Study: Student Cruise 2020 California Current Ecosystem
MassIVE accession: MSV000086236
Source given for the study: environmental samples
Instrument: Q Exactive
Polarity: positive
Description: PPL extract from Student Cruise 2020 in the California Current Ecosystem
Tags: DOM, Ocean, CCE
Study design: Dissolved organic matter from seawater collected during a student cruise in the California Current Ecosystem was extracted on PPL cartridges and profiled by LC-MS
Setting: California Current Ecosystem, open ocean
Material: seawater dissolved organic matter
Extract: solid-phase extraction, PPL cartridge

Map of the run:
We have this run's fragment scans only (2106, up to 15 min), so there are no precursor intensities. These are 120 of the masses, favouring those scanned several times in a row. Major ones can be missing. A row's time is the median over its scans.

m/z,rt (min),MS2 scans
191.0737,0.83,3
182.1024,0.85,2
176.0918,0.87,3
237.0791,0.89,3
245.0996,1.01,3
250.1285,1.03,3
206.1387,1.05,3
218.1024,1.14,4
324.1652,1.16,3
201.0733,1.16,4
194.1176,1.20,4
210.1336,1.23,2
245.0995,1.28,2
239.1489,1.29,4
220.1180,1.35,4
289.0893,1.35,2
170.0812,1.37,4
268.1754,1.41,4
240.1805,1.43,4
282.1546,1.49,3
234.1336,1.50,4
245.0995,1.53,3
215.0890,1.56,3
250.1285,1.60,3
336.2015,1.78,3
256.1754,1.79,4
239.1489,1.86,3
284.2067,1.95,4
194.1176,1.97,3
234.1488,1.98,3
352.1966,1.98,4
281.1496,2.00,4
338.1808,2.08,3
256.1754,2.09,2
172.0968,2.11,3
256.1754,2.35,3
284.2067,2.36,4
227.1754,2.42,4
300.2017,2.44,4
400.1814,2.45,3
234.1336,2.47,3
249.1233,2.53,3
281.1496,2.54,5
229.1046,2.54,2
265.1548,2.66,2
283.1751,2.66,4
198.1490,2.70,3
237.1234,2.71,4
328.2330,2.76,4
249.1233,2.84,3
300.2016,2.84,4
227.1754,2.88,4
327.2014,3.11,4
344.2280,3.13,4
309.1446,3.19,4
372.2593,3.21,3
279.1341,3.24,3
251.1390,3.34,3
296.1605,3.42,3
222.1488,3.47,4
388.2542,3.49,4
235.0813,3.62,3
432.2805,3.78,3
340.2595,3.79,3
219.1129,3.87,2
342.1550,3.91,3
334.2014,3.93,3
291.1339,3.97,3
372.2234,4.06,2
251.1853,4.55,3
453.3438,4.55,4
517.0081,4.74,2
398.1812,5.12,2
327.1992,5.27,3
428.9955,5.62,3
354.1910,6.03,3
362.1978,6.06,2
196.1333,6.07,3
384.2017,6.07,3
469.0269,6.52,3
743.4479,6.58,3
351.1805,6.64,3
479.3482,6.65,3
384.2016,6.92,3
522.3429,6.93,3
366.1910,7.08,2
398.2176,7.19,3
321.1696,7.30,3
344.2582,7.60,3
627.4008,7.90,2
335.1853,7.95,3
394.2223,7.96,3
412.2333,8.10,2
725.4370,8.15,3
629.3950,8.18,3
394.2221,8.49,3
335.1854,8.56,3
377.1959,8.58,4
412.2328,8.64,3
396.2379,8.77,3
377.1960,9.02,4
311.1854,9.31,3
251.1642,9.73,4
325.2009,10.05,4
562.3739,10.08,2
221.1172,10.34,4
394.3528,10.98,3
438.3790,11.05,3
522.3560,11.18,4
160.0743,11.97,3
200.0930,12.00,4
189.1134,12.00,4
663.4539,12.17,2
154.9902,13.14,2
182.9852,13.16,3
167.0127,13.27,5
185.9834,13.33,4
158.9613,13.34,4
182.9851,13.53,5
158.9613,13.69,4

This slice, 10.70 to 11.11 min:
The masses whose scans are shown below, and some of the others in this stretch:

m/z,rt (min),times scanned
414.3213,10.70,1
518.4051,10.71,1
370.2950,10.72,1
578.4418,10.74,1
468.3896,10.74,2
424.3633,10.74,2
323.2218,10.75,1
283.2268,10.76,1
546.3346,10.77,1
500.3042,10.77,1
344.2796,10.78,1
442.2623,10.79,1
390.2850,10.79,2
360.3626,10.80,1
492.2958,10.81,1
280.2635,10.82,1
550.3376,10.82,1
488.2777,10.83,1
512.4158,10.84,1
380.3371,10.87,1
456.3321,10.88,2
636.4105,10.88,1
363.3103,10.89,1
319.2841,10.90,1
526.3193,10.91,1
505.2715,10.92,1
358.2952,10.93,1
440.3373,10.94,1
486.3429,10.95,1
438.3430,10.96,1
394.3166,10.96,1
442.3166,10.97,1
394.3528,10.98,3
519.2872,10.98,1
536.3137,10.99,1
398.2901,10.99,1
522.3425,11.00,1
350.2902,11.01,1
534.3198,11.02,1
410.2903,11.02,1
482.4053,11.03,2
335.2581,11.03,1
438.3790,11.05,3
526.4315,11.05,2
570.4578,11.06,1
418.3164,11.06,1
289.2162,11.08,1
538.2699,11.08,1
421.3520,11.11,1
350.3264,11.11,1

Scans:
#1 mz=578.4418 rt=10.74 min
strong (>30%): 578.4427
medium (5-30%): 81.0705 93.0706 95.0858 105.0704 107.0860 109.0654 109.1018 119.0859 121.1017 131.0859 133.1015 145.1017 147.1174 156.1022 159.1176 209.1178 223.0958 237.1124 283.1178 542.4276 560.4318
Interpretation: Ion formula C34H60NO6+; adduct and structure open.
Peak formulas, by exact mass:
- m/z 81.0705 C6H9+
- m/z 93.0706 C7H9+
- m/z 95.0858 C7H11+
- m/z 105.0704 C8H9+
- m/z 107.0860 C8H11+
- m/z 109.0654 C7H9O+
- m/z 109.1018 C8H13+
- m/z 119.0859 C9H11+
- m/z 121.1017 C9H13+
- m/z 131.0859 C10H11+
- m/z 145.1017 C11H13+
- m/z 147.1174 C11H15+
- m/z 156.1022 C8H14NO2+
- m/z 159.1176 C12H15+
- m/z 209.1178 C12H17O3+
- m/z 237.1124 C13H17O4+
- m/z 283.1178 C14H19O6+
- m/z 560.4318 C34H58NO5+ (loss of H2O)
- m/z 578.4427 C34H60NO6+ precursor

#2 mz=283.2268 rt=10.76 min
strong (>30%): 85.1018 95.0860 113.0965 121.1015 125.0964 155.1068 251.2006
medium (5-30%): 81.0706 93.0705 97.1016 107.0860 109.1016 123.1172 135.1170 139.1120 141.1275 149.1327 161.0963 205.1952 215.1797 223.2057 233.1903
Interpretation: Ion formula C17H31O3+; adduct and structure open.
Peak formulas, by exact mass:
- m/z 81.0706 C6H9+
- m/z 85.1018 C6H13+ (loss of C11H18O3)
- m/z 93.0705 C7H9+ (loss of C10H22O3)
- m/z 95.0860 C7H11+ (loss of C10H20O3)
- m/z 97.1016 C7H13+ (loss of C10H18O3)
- m/z 107.0860 C8H11+ (loss of C9H20O3)
- m/z 109.1016 C8H13+ (loss of C9H18O3)
- m/z 113.0965 C7H13O+ (loss of C10H18O2)
- m/z 121.1015 C9H13+ (loss of C8H18O3)
- m/z 123.1172 C9H15+ (loss of C8H16O3)
- m/z 125.0964 C8H13O+ (loss of C9H18O2)
- m/z 135.1170 C10H15+ (loss of C7H16O3)
- m/z 139.1120 C9H15O+ (loss of C8H16O2)
- m/z 141.1275 C9H17O+ (loss of C8H14O2)
- m/z 149.1327 C11H17+ (loss of C6H14O3)
- m/z 155.1068 C9H15O2+ (loss of C8H16O)
- m/z 205.1952 C15H25+ (loss of C2H6O3)
- m/z 215.1797 C16H23+
- m/z 223.2057 C15H27O+ (loss of C2H4O2)
- m/z 233.1903 C16H25O+
- m/z 251.2006 C16H27O2+ (loss of CH4O)

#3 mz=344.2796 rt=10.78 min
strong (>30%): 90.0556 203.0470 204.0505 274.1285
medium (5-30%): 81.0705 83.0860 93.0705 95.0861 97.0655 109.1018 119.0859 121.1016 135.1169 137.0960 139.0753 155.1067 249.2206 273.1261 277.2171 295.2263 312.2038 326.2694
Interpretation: Tentative composition C19H38NO4+.
Peak formulas, by exact mass:
- m/z 81.0705 C6H9+
- m/z 83.0860 C6H11+
- m/z 90.0556 C3H8NO2+
- m/z 93.0705 C7H9+
- m/z 95.0861 C7H11+
- m/z 97.0655 C6H9O+
- m/z 109.1018 C8H13+
- m/z 119.0859 C9H11+
- m/z 121.1016 C9H13+
- m/z 135.1169 C10H15+
- m/z 137.0960 C9H13O+
- m/z 139.0753 C8H11O2+
- m/z 155.1067 C9H15O2+ (loss of C10H23NO2)
- m/z 277.2171 C18H29O2+
- m/z 326.2694 C19H36NO3+ (loss of H2O)

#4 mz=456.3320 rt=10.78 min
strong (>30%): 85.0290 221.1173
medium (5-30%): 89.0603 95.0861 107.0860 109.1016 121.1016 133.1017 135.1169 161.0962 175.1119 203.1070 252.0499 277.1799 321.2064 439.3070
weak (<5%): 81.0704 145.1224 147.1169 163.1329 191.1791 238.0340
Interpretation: Tentative composition C25H46NO6+.
Peak formulas, by exact mass:
- m/z 81.0704 C6H9+
- m/z 85.0290 C4H5O2+
- m/z 95.0861 C7H11+
- m/z 107.0860 C8H11+
- m/z 109.1016 C8H13+
- m/z 121.1016 C9H13+
- m/z 135.1169 C10H15+
- m/z 161.0962 C11H13O+
- m/z 163.1329 C8H19O3+
- m/z 175.1119 C12H15O+
- m/z 191.1791 C14H23+
- m/z 203.1070 C13H15O2+
- m/z 221.1173 C13H17O3+
- m/z 439.3070 C25H43O6+ (loss of NH3)

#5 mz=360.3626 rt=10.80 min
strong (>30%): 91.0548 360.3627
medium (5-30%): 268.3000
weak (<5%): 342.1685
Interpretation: Ion formula C25H46N+; adduct and structure open.
Peak formulas, by exact mass:
- m/z 91.0548 C7H7+
- m/z 268.3000 C18H38N+ (loss of C7H8)
- m/z 360.3627 C25H46N+ precursor

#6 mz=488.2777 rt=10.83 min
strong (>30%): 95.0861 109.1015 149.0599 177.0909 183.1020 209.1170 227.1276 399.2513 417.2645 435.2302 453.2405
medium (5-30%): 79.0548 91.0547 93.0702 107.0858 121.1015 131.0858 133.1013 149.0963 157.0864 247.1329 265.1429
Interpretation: By mass alone: 157.0864 C8H13O3+, 149.0963 C10H13O+, 131.0858 C10H11+, 121.1015 C9H13+, 109.1015 C8H13+, 107.0858 C8H11+, 95.0861 C7H11+, 93.0702 C7H9+, 91.0547 C7H7+, 79.0548 C6H7+. Often a marker: 91.0547 (benzyl or tropylium); isomers are possible. No confident formula. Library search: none.

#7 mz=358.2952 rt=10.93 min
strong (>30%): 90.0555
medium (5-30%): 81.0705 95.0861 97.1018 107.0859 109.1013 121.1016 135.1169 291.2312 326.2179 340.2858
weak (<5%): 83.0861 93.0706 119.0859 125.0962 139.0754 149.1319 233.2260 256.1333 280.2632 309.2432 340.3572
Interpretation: Ion formula C20H40NO4+; adduct and structure open.
Peak formulas, by exact mass:
- m/z 81.0705 C6H9+
- m/z 90.0555 C3H8NO2+
- m/z 93.0706 C7H9+
- m/z 95.0861 C7H11+
- m/z 97.1018 C7H13+
- m/z 107.0859 C8H11+
- m/z 109.1013 C8H13+
- m/z 121.1016 C9H13+
- m/z 135.1169 C10H15+
- m/z 309.2432 C19H33O3+
- m/z 340.2858 C20H38NO3+ (loss of H2O)

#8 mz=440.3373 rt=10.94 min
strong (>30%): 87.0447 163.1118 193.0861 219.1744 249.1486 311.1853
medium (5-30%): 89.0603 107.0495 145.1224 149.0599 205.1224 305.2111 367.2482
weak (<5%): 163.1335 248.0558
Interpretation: Ion C25H46NO5+, likely [M+NH4]+ of C25H42O5; structure open.
Peak formulas, by exact mass:
- m/z 87.0447 C4H7O2+
- m/z 107.0495 C7H7O+
- m/z 145.1224 C8H17O2+
- m/z 149.0599 C9H9O2+
- m/z 163.1118 C11H15O+
- m/z 193.0861 C11H13O3+
- m/z 205.1224 C13H17O2+
- m/z 219.1744 C15H23O+
- m/z 311.1853 C17H27O5+ (loss of C8H19N)
- m/z 367.2482 C21H35O5+ (loss of C4H11N)

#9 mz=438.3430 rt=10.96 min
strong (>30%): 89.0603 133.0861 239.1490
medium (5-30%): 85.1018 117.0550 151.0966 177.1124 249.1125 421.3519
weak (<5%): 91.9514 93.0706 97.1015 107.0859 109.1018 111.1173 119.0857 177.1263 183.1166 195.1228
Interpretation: Tentative composition C22H48NO7+.
Peak formulas, by exact mass:
- m/z 85.1018 C6H13+
- m/z 89.0603 C4H9O2+
- m/z 117.0550 C5H9O3+
- m/z 151.0966 C6H15O4+
- m/z 177.1124 C8H17O4+
- m/z 195.1228 C8H19O5+
- m/z 239.1490 C10H23O6+ (loss of C12H25NO)

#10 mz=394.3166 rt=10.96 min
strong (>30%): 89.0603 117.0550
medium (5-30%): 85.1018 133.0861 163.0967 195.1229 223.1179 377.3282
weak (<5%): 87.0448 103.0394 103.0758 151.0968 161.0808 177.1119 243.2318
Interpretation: Ion C20H44NO6+, likely [M+NH4]+ of C20H40O6; structure open.
Peak formulas, by exact mass:
- m/z 85.1018 C6H13+
- m/z 87.0448 C4H7O2+
- m/z 89.0603 C4H9O2+
- m/z 117.0550 C5H9O3+
- m/z 163.0967 C7H15O4+
- m/z 195.1229 C8H19O5+ (loss of C12H25NO)
- m/z 223.1179 C9H19O6+ (loss of C11H25N)
Chance of each structure for C20H40O6 [M+NH4]+:
- CCCCCCCCCCCOCCOCCOCCOCC(=O)OC (in silico) (12%)
- not listed (88%)

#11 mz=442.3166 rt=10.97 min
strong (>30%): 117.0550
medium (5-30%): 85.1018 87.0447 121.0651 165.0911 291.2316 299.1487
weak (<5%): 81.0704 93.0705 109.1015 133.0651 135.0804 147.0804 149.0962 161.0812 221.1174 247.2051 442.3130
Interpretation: [M+NH4]+ of C24H40O6; a weak lead is CCCCCCCCCc1ccc(OCCOCCOCCOCC(=O)OC)cc1 or something close to it.
Peak formulas, by exact mass:
- m/z 85.1018 C6H13+
- m/z 87.0447 C4H7O2+
- m/z 117.0550 C5H9O3+
- m/z 121.0651 C8H9O+
- m/z 165.0911 C10H13O2+
- m/z 299.1487 C15H23O6+ (loss of C9H21N)
- m/z 442.3130 C24H44NO6+ precursor
Chance of each structure for C24H40O6 [M+NH4]+:
- CCCCCCCCCc1ccc(OCCOCCOCCOCC(=O)OC)cc1 (43%)
- CCCCCCC(C)(C)c1ccc(OCCOCCOCCOCC(=O)OC)cc1 (in silico) (4%)
- not listed (53%)

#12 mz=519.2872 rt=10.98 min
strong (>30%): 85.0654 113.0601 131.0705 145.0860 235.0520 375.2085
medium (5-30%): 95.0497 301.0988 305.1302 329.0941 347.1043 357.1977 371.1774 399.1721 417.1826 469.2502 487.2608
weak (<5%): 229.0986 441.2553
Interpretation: Tentative formulas, best first: C29H44O6P+, score 0.55. The first would be C29H43O6P as [M+H]+. If C29H44O6P+: fragments: 487.2608 C28H40O5P+, 469.2502 C28H38O4P+, 417.1826 C23H30O5P+, 375.2085 C22H32O3P+, 371.1774 C22H28O3P+, 347.1043 C18H20O5P+, 305.1302 C17H22O3P+, 301.0988 C17H18O3P+, 235.0520 C12H12O3P+, 145.0860 C7H13O3+, 131.0705 C6H11O3+, 113.0601 C6H9O2+, 95.0497 C6H7O+, 85.0654 C5H9O+. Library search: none.

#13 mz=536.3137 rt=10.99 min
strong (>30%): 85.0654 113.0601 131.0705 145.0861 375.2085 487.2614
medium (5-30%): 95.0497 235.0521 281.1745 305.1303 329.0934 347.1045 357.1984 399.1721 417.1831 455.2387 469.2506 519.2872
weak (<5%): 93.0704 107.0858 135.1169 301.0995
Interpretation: By mass alone: 145.0861 C7H13O3+, 131.0705 C6H11O3+, 113.0601 C6H9O2+, 95.0497 C6H7O+, 85.0654 C5H9O+. No confident formula. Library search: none.

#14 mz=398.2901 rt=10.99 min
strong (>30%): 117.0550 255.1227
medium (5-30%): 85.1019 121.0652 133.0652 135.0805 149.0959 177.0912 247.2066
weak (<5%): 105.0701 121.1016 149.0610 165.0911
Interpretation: Ion C22H40NO5+, likely [M+NH4]+ of C22H36O5; structure open.
Peak formulas, by exact mass:
- m/z 85.1019 C6H13+
- m/z 117.0550 C5H9O3+
- m/z 121.0652 C8H9O+
- m/z 133.0652 C9H9O+
- m/z 135.0805 C9H11O+
- m/z 149.0959 C10H13O+
- m/z 177.0912 C11H13O2+
- m/z 247.2066 C17H27O+ (loss of C5H13NO4)
- m/z 255.1227 C13H19O5+ (loss of C9H21N)

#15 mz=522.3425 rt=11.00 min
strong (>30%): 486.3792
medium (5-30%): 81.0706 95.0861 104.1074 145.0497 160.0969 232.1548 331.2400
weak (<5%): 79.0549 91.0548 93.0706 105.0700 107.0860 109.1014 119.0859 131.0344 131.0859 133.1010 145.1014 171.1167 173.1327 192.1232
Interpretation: Ion formula C29H48NO7+; adduct and structure open. A better scan would help confirm this.

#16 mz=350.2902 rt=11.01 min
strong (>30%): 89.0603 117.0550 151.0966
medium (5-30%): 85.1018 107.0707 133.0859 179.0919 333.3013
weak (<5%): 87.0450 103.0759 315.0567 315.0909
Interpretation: Ion C18H40NO5+, likely [M+NH4]+ of C18H36O5; structure open.
Peak formulas, by exact mass:
- m/z 85.1018 C6H13+
- m/z 107.0707 C4H11O3+
- m/z 117.0550 C5H9O3+
- m/z 151.0966 C6H15O4+ (loss of C12H25NO)
- m/z 179.0919 C7H15O5+ (loss of C11H25N)
Chance of each structure for C18H36O5 [M+NH4]+:
- CCCCCCCCCCCOCCOCCOCC(=O)OC (in silico) (8%)
- CCCCCCCCCCCOCCOCCOCCOC=O (in silico) (4%)
- not listed (88%)

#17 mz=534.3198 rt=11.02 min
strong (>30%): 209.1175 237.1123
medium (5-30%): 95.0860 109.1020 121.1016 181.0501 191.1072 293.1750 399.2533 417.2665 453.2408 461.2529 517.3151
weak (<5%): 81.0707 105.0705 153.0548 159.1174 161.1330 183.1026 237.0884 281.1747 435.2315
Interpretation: By mass alone: 121.1016 C9H13+, 95.0860 C7H11+. Tentative formulas, best first: C26H49NO8P+, score 0.17. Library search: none.

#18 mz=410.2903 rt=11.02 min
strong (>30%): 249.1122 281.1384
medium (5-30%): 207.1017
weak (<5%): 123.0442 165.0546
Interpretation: Tentative formulas, best first: C23H40NO5+, score 0.34. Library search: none.

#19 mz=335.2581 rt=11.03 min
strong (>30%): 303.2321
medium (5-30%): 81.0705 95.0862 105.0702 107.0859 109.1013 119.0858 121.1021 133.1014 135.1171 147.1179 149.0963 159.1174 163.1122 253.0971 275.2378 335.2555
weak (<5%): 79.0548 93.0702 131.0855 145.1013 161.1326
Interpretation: Ion C21H35O3+, likely [M+H]+ of C21H34O3; structure open.
Peak formulas, by exact mass:
- m/z 79.0548 C6H7+
- m/z 81.0705 C6H9+
- m/z 93.0702 C7H9+
- m/z 95.0862 C7H11+
- m/z 105.0702 C8H9+
- m/z 107.0859 C8H11+
- m/z 109.1013 C8H13+
- m/z 119.0858 C9H11+
- m/z 121.1021 C9H13+
- m/z 131.0855 C10H11+
- m/z 135.1171 C10H15+
- m/z 145.1013 C11H13+ (loss of C10H22O3)
- m/z 147.1179 C11H15+ (loss of C10H20O3)
- m/z 149.0963 C10H13O+ (loss of C11H22O2)
- m/z 159.1174 C12H15+ (loss of C9H20O3)
- m/z 161.1326 C12H17+ (loss of C9H18O3)
- m/z 163.1122 C11H15O+ (loss of C10H20O2)
- m/z 275.2378 C19H31O+ (loss of C2H4O2)
- m/z 303.2321 C20H31O2+ (loss of CH4O)
- m/z 335.2555 C21H35O3+ precursor

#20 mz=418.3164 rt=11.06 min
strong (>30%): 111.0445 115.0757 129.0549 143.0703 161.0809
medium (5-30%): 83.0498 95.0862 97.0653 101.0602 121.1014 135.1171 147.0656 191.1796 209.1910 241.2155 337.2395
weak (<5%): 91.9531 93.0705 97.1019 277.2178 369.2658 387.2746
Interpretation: Ion C22H44NO6+, likely [M+NH4]+ of C22H40O6; structure open. Class: Fatty Acyls.
Peak formulas, by exact mass:
- m/z 83.0498 C5H7O+
- m/z 95.0862 C7H11+
- m/z 97.0653 C6H9O+
- m/z 97.1019 C7H13+
- m/z 101.0602 C5H9O2+
- m/z 111.0445 C6H7O2+
- m/z 115.0757 C6H11O2+
- m/z 121.1014 C9H13+
- m/z 129.0549 C6H9O3+
- m/z 135.1171 C10H15+
- m/z 143.0703 C7H11O3+
- m/z 147.0656 C6H11O4+
- m/z 161.0809 C7H13O4+
- m/z 191.1796 C14H23+
- m/z 209.1910 C14H25O+
- m/z 387.2746 C21H39O6+ (loss of CH5N)

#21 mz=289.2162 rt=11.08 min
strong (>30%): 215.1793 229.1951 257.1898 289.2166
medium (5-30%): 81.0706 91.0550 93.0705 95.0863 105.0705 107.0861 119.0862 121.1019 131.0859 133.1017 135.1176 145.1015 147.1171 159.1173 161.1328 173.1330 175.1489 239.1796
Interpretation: Ion formula C19H29O2+; adduct and structure open.
Peak formulas, by exact mass:
- m/z 81.0706 C6H9+
- m/z 91.0550 C7H7+ (loss of C12H22O2)
- m/z 93.0705 C7H9+ (loss of C12H20O2)
- m/z 95.0863 C7H11+ (loss of C12H18O2)
- m/z 105.0705 C8H9+ (loss of C11H20O2)
- m/z 107.0861 C8H11+ (loss of C11H18O2)
- m/z 119.0862 C9H11+ (loss of C10H18O2)
- m/z 121.1019 C9H13+ (loss of C10H16O2)
- m/z 131.0859 C10H11+ (loss of C9H18O2)
- m/z 135.1176 C10H15+ (loss of C9H14O2)
- m/z 145.1015 C11H13+ (loss of C8H16O2)
- m/z 147.1171 C11H15+ (loss of C8H14O2)
- m/z 159.1173 C12H15+ (loss of C7H14O2)
- m/z 161.1328 C12H17+ (loss of C7H12O2)
- m/z 173.1330 C13H17+ (loss of C6H12O2)
- m/z 175.1489 C13H19+ (loss of C6H10O2)
- m/z 215.1793 C16H23+ (loss of C3H6O2)
- m/z 229.1951 C17H25+ (loss of C2H4O2)
- m/z 239.1796 C18H23+
- m/z 257.1898 C18H25O+ (loss of CH4O)
- m/z 289.2166 C19H29O2+ precursor

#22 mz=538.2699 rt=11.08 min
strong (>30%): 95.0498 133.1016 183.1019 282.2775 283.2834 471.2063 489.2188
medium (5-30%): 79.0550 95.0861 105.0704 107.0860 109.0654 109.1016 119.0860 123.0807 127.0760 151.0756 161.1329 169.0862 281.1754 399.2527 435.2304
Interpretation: By mass alone: 161.1329 C12H17+, 127.0760 C7H11O2+, 123.0807 C8H11O+, 119.0860 C9H11+, 109.1016 C8H13+, 109.0654 C7H9O+, 107.0860 C8H11+, 105.0704 C8H9+, 95.0861 C7H11+, 95.0498 C6H7O+. No confident formula. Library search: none.

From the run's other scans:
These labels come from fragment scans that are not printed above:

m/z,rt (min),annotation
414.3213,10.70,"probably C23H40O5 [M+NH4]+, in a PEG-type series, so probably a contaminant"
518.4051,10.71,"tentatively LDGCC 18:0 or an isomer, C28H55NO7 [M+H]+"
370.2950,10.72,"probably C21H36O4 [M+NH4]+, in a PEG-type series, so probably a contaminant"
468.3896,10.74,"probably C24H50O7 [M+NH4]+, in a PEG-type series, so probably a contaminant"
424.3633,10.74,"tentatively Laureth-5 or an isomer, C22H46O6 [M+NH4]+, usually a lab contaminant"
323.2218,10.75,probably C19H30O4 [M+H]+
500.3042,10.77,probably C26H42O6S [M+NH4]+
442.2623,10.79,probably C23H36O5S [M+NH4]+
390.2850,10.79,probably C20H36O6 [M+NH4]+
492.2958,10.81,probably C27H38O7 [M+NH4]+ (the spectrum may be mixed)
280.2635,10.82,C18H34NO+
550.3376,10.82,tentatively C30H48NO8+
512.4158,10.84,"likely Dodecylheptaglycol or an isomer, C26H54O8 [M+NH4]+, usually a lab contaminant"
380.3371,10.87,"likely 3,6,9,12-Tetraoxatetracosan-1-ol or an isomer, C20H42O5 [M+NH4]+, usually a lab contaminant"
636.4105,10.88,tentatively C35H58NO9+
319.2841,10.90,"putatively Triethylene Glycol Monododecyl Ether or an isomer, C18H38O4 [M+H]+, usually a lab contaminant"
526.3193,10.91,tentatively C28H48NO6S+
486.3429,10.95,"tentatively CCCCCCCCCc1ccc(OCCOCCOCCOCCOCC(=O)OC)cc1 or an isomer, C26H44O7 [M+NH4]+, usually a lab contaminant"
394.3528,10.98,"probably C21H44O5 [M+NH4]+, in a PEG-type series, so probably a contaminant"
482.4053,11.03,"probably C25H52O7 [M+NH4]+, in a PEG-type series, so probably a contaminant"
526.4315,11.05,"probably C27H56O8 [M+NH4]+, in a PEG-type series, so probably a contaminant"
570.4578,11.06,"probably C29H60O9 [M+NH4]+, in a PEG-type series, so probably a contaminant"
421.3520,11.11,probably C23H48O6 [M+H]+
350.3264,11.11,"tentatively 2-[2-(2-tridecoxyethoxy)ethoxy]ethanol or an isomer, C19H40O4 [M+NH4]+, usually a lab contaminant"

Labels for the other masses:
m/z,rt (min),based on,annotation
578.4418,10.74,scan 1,C34H60NO6+
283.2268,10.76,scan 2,C17H31O3+
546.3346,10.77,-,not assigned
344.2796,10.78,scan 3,tentatively C19H38NO4+
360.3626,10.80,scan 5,C25H46N+
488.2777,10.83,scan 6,not assigned
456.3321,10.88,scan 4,tentatively C25H46NO6+
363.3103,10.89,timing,"probably [M+H]+ of the molecule that gives 380.3371 (likely 3,6,9,12-Tetraoxatetracosan-1-ol or an isomer), usually a lab contaminant"
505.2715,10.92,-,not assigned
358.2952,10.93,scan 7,C20H40NO4+
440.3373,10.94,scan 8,probably C25H42O5 [M+NH4]+
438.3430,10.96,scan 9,tentatively C22H48NO7+
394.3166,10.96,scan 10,probably C20H40O6 [M+NH4]+
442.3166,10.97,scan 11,"tentatively CCCCCCCCCc1ccc(OCCOCCOCCOCC(=O)OC)cc1 or an isomer, C24H40O6 [M+NH4]+, usually a lab contaminant"
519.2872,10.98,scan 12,not assigned
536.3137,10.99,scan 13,not assigned
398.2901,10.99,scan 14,probably C22H36O5 [M+NH4]+
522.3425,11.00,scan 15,probably C29H48NO7+
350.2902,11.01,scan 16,probably C18H36O5 [M+NH4]+
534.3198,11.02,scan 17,not assigned
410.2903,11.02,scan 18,not assigned
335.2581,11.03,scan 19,probably C21H34O3 [M+H]+
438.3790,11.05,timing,probably [M+NH4]+ of the molecule that gives 421.3520 (C23H48O6)
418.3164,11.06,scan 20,probably C22H40O6 [M+NH4]+
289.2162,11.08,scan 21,C19H29O2+
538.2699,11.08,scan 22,not assigned

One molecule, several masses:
- At 10.87 min, 2 masses probably come from one molecule, likely 3,6,9,12-Tetraoxatetracosan-1-ol or an isomer (C20H42O5), usually a lab contaminant: 380.3371 [M+NH4]+ and 363.3103 [M+H]+.
- At 11.11 min, 2 masses probably come from one molecule, C23H48O6: 421.3520 [M+H]+ and 438.3790 [M+NH4]+.